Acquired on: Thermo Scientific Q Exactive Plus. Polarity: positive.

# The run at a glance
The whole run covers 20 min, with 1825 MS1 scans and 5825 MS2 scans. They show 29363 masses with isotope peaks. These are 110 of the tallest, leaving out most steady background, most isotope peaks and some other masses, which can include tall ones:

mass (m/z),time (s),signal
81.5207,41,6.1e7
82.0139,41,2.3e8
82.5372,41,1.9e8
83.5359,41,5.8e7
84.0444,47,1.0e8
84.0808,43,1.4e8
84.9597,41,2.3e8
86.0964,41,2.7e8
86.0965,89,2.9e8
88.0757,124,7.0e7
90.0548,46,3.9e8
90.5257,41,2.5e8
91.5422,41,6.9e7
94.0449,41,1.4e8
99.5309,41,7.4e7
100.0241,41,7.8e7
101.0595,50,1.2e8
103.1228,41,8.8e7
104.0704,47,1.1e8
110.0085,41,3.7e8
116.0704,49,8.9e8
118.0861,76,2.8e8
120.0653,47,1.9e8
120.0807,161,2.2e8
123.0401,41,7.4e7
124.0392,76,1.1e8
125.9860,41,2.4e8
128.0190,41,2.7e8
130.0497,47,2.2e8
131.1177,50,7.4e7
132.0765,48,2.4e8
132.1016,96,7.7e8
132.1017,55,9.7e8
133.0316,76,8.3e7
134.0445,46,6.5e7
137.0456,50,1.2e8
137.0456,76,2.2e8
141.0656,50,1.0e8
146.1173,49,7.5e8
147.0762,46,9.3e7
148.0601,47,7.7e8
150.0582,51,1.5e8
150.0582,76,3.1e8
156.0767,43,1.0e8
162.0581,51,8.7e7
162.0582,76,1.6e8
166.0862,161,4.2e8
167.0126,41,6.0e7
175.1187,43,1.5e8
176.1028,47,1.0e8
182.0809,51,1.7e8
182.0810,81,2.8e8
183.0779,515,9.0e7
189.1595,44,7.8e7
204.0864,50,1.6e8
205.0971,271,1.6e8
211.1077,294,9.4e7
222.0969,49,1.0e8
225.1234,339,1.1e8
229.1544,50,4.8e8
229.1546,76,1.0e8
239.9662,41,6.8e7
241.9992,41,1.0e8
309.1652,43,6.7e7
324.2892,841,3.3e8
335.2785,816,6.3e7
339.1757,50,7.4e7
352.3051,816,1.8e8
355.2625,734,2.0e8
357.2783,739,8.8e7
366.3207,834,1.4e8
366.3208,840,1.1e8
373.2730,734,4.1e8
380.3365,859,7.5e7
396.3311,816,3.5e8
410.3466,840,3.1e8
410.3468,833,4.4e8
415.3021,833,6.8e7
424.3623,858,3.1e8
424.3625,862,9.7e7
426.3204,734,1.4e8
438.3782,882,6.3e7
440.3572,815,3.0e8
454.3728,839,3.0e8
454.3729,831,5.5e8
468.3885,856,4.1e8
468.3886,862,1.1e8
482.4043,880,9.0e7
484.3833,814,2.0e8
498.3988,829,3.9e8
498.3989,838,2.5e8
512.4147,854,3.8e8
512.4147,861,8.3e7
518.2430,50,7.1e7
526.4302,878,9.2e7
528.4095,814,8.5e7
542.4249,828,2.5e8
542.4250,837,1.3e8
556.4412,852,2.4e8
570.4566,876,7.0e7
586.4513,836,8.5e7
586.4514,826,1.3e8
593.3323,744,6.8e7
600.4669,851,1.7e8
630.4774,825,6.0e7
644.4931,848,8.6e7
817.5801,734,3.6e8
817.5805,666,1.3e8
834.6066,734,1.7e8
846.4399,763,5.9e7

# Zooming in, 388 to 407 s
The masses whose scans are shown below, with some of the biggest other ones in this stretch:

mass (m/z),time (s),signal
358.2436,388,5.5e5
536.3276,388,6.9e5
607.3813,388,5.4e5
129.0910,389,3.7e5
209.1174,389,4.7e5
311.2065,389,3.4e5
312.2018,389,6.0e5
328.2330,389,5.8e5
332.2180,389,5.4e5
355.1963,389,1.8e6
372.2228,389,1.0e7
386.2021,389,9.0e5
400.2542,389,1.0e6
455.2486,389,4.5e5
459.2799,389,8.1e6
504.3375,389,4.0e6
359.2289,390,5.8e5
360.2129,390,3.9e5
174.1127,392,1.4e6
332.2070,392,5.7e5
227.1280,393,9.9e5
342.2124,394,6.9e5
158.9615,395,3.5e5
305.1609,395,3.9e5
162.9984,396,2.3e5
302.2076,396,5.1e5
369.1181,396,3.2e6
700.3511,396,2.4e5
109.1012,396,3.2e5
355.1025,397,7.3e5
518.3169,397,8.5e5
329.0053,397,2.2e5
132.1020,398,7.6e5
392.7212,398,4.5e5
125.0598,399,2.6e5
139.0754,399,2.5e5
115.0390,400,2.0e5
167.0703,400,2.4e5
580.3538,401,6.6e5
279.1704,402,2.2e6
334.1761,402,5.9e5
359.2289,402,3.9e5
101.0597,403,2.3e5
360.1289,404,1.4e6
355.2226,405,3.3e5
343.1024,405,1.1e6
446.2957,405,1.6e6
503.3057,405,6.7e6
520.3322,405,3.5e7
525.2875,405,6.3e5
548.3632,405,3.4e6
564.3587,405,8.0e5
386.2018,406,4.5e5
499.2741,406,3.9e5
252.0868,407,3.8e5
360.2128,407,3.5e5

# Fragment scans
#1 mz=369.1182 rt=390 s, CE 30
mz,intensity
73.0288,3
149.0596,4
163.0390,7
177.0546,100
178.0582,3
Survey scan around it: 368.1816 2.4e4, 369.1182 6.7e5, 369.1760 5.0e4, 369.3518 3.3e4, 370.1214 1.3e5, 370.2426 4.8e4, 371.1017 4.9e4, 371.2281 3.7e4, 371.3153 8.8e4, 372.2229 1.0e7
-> [M+H]+ of C17H20O9; best candidate, uncertain: 3-O-Feruloylquinic acid, COc1cc(C=CC(=O)OC2CC(O)(C(=O)O)CC(O)C2O)ccc1O. (p = 0.66).
Chance of each structure for C17H20O9 [M+H]+: 3-O-Feruloylquinic acid, COc1cc(C=CC(=O)OC2CC(O)(C(=O)O)CC(O)C2O)ccc1O (0.66) | COc1ccc(C=CC(=O)OC2CC(O)(C(=O)O)CC(O)C2O)cc1O (0.08) | 4-Feruloylquinic acid, COc1cc(C=CC(=O)OC2C(O)CC(O)(C(=O)O)CC2O)ccc1O (0.04) | something else (0.22)
Peak assignments: 163.0390: C9H7O3+ | 177.0546: C10H9O3+

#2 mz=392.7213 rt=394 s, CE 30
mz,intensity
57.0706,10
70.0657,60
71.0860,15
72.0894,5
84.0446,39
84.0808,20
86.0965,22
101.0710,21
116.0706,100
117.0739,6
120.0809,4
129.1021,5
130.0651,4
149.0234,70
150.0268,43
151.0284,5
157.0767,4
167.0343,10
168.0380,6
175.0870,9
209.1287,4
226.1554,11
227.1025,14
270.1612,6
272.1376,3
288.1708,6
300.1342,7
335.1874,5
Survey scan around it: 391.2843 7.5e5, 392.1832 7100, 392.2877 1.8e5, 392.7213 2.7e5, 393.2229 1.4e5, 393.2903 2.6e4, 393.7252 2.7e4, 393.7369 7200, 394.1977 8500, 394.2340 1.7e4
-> Fragments with one fitting formula: 116.0706 C5H10NO2+, 101.0710 C4H9N2O+, 86.0965 C5H12N+, 84.0808 C5H10N+, 84.0446 C4H6NO+, 71.0860 C5H11+, 70.0657 C4H8N+, 57.0706 C4H9+. Often a marker: 86.0965 (leucine or isoleucine immonium), 84.0808 (lysine or pipecolate immonium), 84.0446 (glutamate or glutamine fragment); isomers are possible. The spectrum may be mixed.

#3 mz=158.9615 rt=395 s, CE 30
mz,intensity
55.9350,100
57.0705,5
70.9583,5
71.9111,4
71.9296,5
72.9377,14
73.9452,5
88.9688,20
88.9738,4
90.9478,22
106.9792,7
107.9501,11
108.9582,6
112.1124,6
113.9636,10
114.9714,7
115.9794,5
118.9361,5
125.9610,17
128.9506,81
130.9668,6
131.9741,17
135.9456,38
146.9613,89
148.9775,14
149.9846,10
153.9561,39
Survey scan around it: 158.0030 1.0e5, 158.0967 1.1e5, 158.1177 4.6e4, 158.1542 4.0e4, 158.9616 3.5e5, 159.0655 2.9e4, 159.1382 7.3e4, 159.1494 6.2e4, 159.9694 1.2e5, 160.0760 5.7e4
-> Reads as salt cluster ion. (p = 0.80)

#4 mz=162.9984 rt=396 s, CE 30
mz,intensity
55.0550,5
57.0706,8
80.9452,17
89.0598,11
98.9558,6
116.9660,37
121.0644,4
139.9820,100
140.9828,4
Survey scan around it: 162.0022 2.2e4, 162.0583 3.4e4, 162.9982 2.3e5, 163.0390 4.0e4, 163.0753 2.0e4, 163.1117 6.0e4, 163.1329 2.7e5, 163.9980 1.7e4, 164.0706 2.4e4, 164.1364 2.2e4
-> Reads as inorganic or metal-containing ion. (p = 0.80) The spectrum may be mixed.

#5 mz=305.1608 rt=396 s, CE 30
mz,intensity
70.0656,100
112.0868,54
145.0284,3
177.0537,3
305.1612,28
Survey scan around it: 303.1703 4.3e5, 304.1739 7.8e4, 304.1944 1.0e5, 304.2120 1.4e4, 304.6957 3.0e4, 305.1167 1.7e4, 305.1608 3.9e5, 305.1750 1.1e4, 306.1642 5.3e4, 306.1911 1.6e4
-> Ion formula probably C15H21N4O3+. (p = 0.54).
Chance of each structure for C15H20N4O3 [M+H]+: COc1cc(C=CC(=O)NC2CCCN2C(=N)N)ccc1O (in silico) (0.13) | something else (0.87)
Peak assignments: 70.0656: C4H8N+ | 112.0868: C5H10N3+ | 305.1612: precursor

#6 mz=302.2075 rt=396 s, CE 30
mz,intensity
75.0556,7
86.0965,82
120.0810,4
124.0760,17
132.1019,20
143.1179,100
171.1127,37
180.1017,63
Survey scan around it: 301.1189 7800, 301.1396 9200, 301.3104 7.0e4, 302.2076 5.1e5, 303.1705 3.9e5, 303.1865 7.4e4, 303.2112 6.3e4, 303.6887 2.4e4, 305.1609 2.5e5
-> Ion C14H28N3O4+, likely [M+H]+ of C14H27N3O4; structure open. (p = 0.99).
Chance of each structure for C14H27N3O4 [M+H]+: Gly-Ile-Ile, CCC(C)C(NC(=O)C(NC(=O)CN)C(C)CC)C(=O)O (0.07) | Gly-Leu-Ile, CCC(C)C(NC(=O)C(CC(C)C)NC(=O)CN)C(=O)O (0.04) | Gly-Ile-Leu, CCC(C)C(NC(=O)CN)C(=O)NC(CC(C)C)C(=O)O (0.03) | something else (0.86)
Peak assignments: 75.0556: C2H7N2O+ | 86.0965: C5H12N+ | 124.0760: C7H10NO+ | 132.1019: C6H14NO2+ | 143.1179: C7H15N2O+ | 171.1127: C8H15N2O2+

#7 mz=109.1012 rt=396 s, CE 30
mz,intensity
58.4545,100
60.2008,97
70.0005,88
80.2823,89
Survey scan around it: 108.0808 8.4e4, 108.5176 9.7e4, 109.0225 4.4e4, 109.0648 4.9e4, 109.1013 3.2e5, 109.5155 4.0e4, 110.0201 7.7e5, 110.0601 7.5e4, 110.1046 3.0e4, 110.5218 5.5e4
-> Ion formula C8H13+; adduct and structure open. May be an in-source fragment. Much of the strong signal is not assigned to this ion.

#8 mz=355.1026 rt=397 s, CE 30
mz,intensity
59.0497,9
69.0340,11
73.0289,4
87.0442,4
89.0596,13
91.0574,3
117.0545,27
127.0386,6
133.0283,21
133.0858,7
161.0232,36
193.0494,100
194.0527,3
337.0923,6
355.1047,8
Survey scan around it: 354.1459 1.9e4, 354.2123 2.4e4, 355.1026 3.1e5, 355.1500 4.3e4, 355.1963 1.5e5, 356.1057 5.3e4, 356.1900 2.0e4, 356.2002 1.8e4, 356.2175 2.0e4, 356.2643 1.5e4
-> Ion formula C16H19O9+; adduct and structure open. (p = 0.99).
Peak assignments: 59.0497: C3H7O+ | 69.0340: C4H5O+ | 73.0289: C3H5O2+ | 89.0596: C4H9O2+ | 117.0545: C5H9O3+ | 127.0386: C6H7O3+ | 133.0283: C8H5O2+ | 161.0232: C9H5O3+ | 193.0494: C10H9O4+ | 337.0923: C16H17O8+ | 355.1047: precursor

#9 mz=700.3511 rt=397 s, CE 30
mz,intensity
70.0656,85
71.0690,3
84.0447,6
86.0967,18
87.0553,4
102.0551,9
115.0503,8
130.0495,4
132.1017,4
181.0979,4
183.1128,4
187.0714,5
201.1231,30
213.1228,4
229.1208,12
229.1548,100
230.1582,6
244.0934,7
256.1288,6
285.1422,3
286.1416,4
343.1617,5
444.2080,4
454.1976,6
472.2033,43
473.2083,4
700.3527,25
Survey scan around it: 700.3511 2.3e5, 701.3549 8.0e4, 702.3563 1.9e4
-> Ion C30H50N7O12+, likely [M+H]+ of C30H49N7O12; structure open. (p = 0.96). Likely class: Polypeptides.
Peak assignments: 70.0656: C4H8N+ | 84.0447: C4H6NO+ | 86.0967: C5H12N+ | 102.0551: C4H8NO2+ | 115.0503: C4H7N2O2+ | 130.0495: C5H8NO3+ | 183.1128: C9H15N2O2+ | 187.0714: C7H11N2O4+ | 201.1231: C9H17N2O3+ | 229.1208: C13H15N3O+• | 229.1548: C11H21N2O3+ | 256.1288: C11H18N3O4+ | 286.1416: C13H16N7O+ | 343.1617: C14H23N4O6+ | 472.2033: C19H30N5O9+ | 700.3527: precursor

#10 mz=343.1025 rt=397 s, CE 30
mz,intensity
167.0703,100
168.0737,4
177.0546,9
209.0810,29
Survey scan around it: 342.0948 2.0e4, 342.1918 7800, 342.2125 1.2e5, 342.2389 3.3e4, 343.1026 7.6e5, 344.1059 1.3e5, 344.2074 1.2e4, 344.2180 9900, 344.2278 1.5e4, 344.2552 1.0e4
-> Ion C15H19O9+, likely [M+H]+ of C15H18O9; structure open. (p = 0.97).
Chance of each structure for C15H18O9 [M+H]+: COc1cc(CCC(=O)OC(CC(=O)O)C(=O)O)cc(OC)c1O (in silico) (0.20) | something else (0.80)
Peak assignments: 167.0703: C9H11O3+ | 177.0546: C10H9O3+ | 209.0810: C11H13O4+

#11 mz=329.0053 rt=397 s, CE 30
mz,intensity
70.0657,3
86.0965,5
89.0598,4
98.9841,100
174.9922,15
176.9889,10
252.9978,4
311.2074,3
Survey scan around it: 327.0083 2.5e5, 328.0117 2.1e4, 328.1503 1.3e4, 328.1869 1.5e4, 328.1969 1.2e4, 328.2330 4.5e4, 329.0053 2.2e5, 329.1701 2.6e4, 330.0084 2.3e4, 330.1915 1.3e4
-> Ion formula probably C9H19Cl3O4P+. The selected precursor is its M+2 isotope peak. (p = 0.75)

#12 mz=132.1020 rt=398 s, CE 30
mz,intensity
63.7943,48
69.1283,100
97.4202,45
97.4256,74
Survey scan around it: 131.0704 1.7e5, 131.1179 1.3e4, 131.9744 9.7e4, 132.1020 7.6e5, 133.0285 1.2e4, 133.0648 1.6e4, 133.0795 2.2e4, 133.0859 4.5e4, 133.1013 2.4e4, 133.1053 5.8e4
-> Ion formula probably C6H14NO2+. A better scan would help confirm this. Much of the strong signal is not assigned to this ion.

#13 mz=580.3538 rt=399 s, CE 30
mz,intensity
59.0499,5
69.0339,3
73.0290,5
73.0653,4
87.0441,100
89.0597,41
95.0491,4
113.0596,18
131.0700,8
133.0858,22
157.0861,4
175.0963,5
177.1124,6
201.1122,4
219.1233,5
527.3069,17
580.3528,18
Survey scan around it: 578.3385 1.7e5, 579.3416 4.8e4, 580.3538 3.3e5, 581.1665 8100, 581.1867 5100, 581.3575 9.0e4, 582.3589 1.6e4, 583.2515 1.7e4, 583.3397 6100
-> Ion formula probably C24H54NO14+. (p = 0.66). Likely class: Organooxygen compounds.
Chance of each structure for C24H50O14 [M+NH4]+: OCCOCCOCCOCCOCCOCCOCCOCCOCCOCCOCCOCCOO (0.20) | OCCOCCOCCOCCOCCOCCOOCCOCCOCCOCCOCCOCCO (0.04) | something else (0.76)
Peak assignments: 59.0499: C3H7O+ | 73.0290: C3H5O2+ | 73.0653: C4H9O+ | 87.0441: C4H7O2+ | 89.0597: C4H9O2+ | 95.0491: C6H7O+ | 113.0596: C6H9O2+ | 131.0700: C6H11O3+ | 175.0963: C8H15O4+ | 177.1124: C8H17O4+ | 219.1233: C10H19O5+ | 527.3069: C24H47O12+ | 580.3528: precursor

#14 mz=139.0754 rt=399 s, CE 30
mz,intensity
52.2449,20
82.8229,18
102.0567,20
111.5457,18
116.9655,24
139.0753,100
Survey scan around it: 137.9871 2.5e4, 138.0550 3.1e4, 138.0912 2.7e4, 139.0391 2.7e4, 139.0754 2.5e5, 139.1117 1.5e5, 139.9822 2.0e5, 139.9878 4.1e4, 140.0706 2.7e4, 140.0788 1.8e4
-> Ion formula probably C8H11O2+. A better scan would help confirm this. Much of the strong signal is not assigned to this ion. The spectrum may be mixed.

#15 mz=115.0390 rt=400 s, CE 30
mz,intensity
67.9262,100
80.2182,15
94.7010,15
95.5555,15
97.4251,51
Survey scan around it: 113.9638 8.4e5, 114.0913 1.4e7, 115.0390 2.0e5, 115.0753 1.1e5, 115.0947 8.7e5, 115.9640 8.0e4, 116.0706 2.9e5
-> Ion formula probably C5H7O3+. Another ion of the same compound would help confirm this. Much of the strong signal is not assigned to this ion. The spectrum may be mixed.

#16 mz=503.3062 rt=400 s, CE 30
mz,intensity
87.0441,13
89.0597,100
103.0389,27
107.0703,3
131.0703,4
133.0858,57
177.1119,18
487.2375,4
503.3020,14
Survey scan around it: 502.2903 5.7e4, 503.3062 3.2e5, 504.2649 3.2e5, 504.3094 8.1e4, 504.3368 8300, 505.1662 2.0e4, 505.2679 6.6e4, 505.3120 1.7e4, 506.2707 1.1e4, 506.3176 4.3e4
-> Level 2: undecaethylene glycol | C22H46O12 | [M+H]+ | OCCOCCOCCOCCOCCOCCOCCOCCOCCOCCOCCO.
Peak assignments: 87.0441: C4H7O2+ | 89.0597: C4H9O2+ from *CCOCCO | 107.0703: C4H11O3+ from *OCCOCCO | 131.0703: C6H11O3+ | 177.1119: C8H17O4+ from *CCOCCOCCOCCO | 503.3020: precursor

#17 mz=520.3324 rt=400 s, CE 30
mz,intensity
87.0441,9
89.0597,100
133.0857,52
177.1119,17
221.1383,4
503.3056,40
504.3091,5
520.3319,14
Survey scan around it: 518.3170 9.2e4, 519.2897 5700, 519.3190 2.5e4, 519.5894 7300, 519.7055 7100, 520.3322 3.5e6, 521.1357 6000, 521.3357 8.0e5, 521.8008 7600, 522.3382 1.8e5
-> Appears at about the same time as scan 16, and together they fit one molecule, C22H46O12, as [M+H]+ there and [M+NH4]+ here. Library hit: undecaethylene glycol; C22H46O12; [M+NH4]+; OCCOCCOCCOCCOCCOCCOCCOCCOCCOCCOCCO.
Peak assignments: 87.0441: C4H7O2+ | 89.0597: C4H9O2+ from *CCOCCO | 177.1119: C8H17O4+ from *CCOCCOCCOCCO | 221.1383: C10H21O5+ from *CCOCCOCCOCCOCCO | 503.3056: C22H47O12+ | 520.3319: precursor

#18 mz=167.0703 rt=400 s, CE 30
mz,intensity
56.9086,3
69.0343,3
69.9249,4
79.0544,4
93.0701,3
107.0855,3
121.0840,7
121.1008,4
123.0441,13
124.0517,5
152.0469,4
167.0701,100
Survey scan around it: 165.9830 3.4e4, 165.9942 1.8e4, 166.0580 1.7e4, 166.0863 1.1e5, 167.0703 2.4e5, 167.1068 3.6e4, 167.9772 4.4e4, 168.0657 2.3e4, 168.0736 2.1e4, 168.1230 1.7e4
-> Ion C9H11O3+, likely [M+H]+ of C9H10O3; structure open. (p = 0.95).
Chance of each structure for C9H10O3 [M+H]+: 3,4-Dihydroxyphenylacetone, CC(=O)Cc1ccc(O)c(O)c1 (0.42) | 3-(2,5-dihydroxyphenyl)propanal, O=CCCc1cc(O)ccc1O (0.07) | 3-hydroxy-5-propan-2-ylcyclohexa-3,5-diene-1,2-dione, CC(C)C1=CC(=O)C(=O)C(O)=C1 (0.06) | something else (0.45)
Peak assignments: 69.0343: C4H5O+ | 79.0544: C6H7+ | 93.0701: C7H9+ | 123.0441: C7H7O2+ | 124.0517: C7H8O2+• | 152.0469: C8H8O3+• | 167.0701: precursor

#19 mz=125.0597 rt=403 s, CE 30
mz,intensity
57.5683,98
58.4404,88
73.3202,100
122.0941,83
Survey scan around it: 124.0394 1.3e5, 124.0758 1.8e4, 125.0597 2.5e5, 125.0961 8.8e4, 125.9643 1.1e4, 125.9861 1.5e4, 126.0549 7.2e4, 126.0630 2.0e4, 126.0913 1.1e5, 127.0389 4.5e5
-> Ion formula probably C7H9O2+. May be an in-source fragment. Much of the strong signal is not assigned to this ion.

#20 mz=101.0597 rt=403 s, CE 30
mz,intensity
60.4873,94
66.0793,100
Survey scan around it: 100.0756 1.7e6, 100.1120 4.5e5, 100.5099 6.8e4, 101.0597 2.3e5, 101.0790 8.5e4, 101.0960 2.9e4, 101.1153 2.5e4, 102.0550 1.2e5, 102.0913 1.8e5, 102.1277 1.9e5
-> Ion formula probably C5H9O2+. A better scan would help confirm this. Much of the strong signal is not assigned to this ion.

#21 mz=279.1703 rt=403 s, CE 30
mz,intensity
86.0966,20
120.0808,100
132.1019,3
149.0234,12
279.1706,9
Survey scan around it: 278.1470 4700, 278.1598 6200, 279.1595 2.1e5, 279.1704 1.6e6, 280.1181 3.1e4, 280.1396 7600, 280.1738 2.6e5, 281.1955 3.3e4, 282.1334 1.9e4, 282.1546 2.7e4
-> [M+H]+ of C15H22N2O3; a weak lead is H-Phe-Leu-OH, CC(C)CC(NC(=O)C(N)Cc1ccccc1)C(=O)O or something close to it. (p = 0.55).
Peak assignments: 86.0966: C5H12N+ | 120.0808: C8H10N+ | 149.0234: C8H5O3+ | 279.1706: precursor

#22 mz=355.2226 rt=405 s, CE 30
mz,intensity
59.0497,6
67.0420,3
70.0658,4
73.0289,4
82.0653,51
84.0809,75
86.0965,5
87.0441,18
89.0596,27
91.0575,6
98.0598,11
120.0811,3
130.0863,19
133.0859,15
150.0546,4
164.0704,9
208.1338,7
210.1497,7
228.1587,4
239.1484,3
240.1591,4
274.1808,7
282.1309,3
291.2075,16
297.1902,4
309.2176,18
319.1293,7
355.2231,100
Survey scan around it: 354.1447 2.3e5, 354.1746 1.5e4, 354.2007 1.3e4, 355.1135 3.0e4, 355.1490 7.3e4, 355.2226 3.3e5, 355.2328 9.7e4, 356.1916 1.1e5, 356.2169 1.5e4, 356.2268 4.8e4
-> Ion formula C18H31N2O5+; adduct and structure open. (p = 0.93).
Peak assignments: 59.0497: C3H7O+ | 70.0658: C4H8N+ | 73.0289: C3H5O2+ | 82.0653: C5H8N+ | 84.0809: C5H10N+ | 86.0965: C5H12N+ | 87.0441: C4H7O2+ | 98.0598: C5H8NO+ | 120.0811: C8H10N+ | 130.0863: C6H12NO2+ | 150.0546: C8H8NO2+ | 164.0704: C9H10NO2+ | 208.1338: C12H18NO2+ | 210.1497: C12H20NO2+ | 228.1587: C12H22NO3+ | 240.1591: C13H22NO3+ | 274.1808: C17H24NO2+ | 291.2075: C17H27N2O2+ | 309.2176: C17H29N2O3+ | 355.2231: precursor

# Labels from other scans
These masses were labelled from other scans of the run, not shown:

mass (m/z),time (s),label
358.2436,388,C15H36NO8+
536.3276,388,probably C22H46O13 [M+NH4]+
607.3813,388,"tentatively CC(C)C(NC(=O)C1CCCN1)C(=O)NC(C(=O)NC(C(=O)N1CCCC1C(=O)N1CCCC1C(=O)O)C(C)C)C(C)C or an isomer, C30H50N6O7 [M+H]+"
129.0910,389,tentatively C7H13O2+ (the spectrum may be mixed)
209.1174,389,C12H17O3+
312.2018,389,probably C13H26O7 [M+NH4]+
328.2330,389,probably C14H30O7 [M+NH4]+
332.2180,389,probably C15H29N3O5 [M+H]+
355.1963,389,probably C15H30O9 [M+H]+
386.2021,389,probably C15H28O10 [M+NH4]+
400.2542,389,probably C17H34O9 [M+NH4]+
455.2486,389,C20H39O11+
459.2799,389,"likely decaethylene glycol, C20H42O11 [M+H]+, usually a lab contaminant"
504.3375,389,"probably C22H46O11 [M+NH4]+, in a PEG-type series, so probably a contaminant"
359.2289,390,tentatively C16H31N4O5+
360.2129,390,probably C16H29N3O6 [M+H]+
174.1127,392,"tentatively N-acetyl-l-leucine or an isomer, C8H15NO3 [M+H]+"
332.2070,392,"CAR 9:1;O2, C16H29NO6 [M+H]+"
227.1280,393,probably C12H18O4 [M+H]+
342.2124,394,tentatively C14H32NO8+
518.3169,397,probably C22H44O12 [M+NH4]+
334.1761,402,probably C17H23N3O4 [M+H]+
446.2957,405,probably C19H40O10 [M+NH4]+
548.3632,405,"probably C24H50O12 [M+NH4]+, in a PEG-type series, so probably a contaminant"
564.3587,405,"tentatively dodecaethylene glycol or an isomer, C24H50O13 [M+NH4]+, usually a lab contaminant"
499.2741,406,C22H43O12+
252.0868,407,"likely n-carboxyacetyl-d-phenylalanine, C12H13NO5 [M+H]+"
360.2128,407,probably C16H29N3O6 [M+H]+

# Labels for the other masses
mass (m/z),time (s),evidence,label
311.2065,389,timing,probably [M+H]+ of the molecule that gives 328.2330 (C14H30O7)
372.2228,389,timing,probably [M+NH4]+ of the molecule that gives 355.1963 (C15H30O9)
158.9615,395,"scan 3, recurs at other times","probably a salt cluster ion (perhaps background, or a peak's tail)"
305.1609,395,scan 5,tentatively C15H21N4O3+
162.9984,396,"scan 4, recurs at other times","probably an inorganic or metal-containing ion (perhaps background, or a peak's tail)"
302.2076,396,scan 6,probably C14H27N3O4 [M+H]+
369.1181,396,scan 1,"tentatively 3-O-Feruloylquinic acid, C17H20O9 [M+H]+"
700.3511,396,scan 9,probably C30H49N7O12 [M+H]+
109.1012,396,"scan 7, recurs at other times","probably C8H13+ (the spectrum may be mixed) (perhaps background, or a peak's tail)"
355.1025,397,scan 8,C16H19O9+
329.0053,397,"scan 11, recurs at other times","perhaps an isotope peak of C9H19Cl3O4P+ (perhaps background, or a peak's tail)"
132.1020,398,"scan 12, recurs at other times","tentatively C6H14NO2+ (the spectrum may be mixed) (perhaps background, or a peak's tail)"
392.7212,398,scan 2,not assigned
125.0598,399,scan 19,tentatively C7H9O2+ (the spectrum may be mixed)
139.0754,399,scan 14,tentatively C8H11O2+ (the spectrum may be mixed)
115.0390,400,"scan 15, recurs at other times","tentatively C5H7O3+ (the spectrum may be mixed) (perhaps background, or a peak's tail)"
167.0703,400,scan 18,probably C9H10O3 [M+H]+
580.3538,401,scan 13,tentatively C24H54NO14+
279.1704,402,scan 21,"tentatively H-Phe-Leu-OH or an isomer, C15H22N2O3 [M+H]+"
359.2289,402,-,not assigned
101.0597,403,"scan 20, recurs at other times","tentatively C5H9O2+ (the spectrum may be mixed) (perhaps background, or a peak's tail)"
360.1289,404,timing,probably [M+NH4]+ of the molecule that gives 343.1024 (C15H18O9)
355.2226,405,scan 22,C18H31N2O5+
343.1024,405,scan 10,probably C15H18O9 [M+H]+
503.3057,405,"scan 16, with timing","probably [M+H]+ of the molecule that gives 520.3322 (putatively undecaethylene glycol), usually a lab contaminant"
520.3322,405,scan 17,"putatively undecaethylene glycol, C22H46O12 [M+NH4]+, usually a lab contaminant"
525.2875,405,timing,"probably [M+Na]+ of the molecule that gives 520.3322 (putatively undecaethylene glycol), usually a lab contaminant"
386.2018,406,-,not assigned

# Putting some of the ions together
- At 389 s, 2 masses probably come from one molecule, C15H30O9: 355.1963 [M+H]+ and 372.2228 [M+NH4]+.
- At 389 s, 2 masses probably come from one molecule, C14H30O7: 328.2330 [M+NH4]+ and 311.2065 [M+H]+.
- At 405 s, 3 masses probably come from one molecule, putatively undecaethylene glycol (C22H46O12), usually a lab contaminant: 520.3322 [M+NH4]+, 503.3057 [M+H]+ and 525.2875 [M+Na]+.
- At 405 s, 2 masses probably come from one molecule, C15H18O9: 343.1024 [M+H]+ and 360.1289 [M+NH4]+.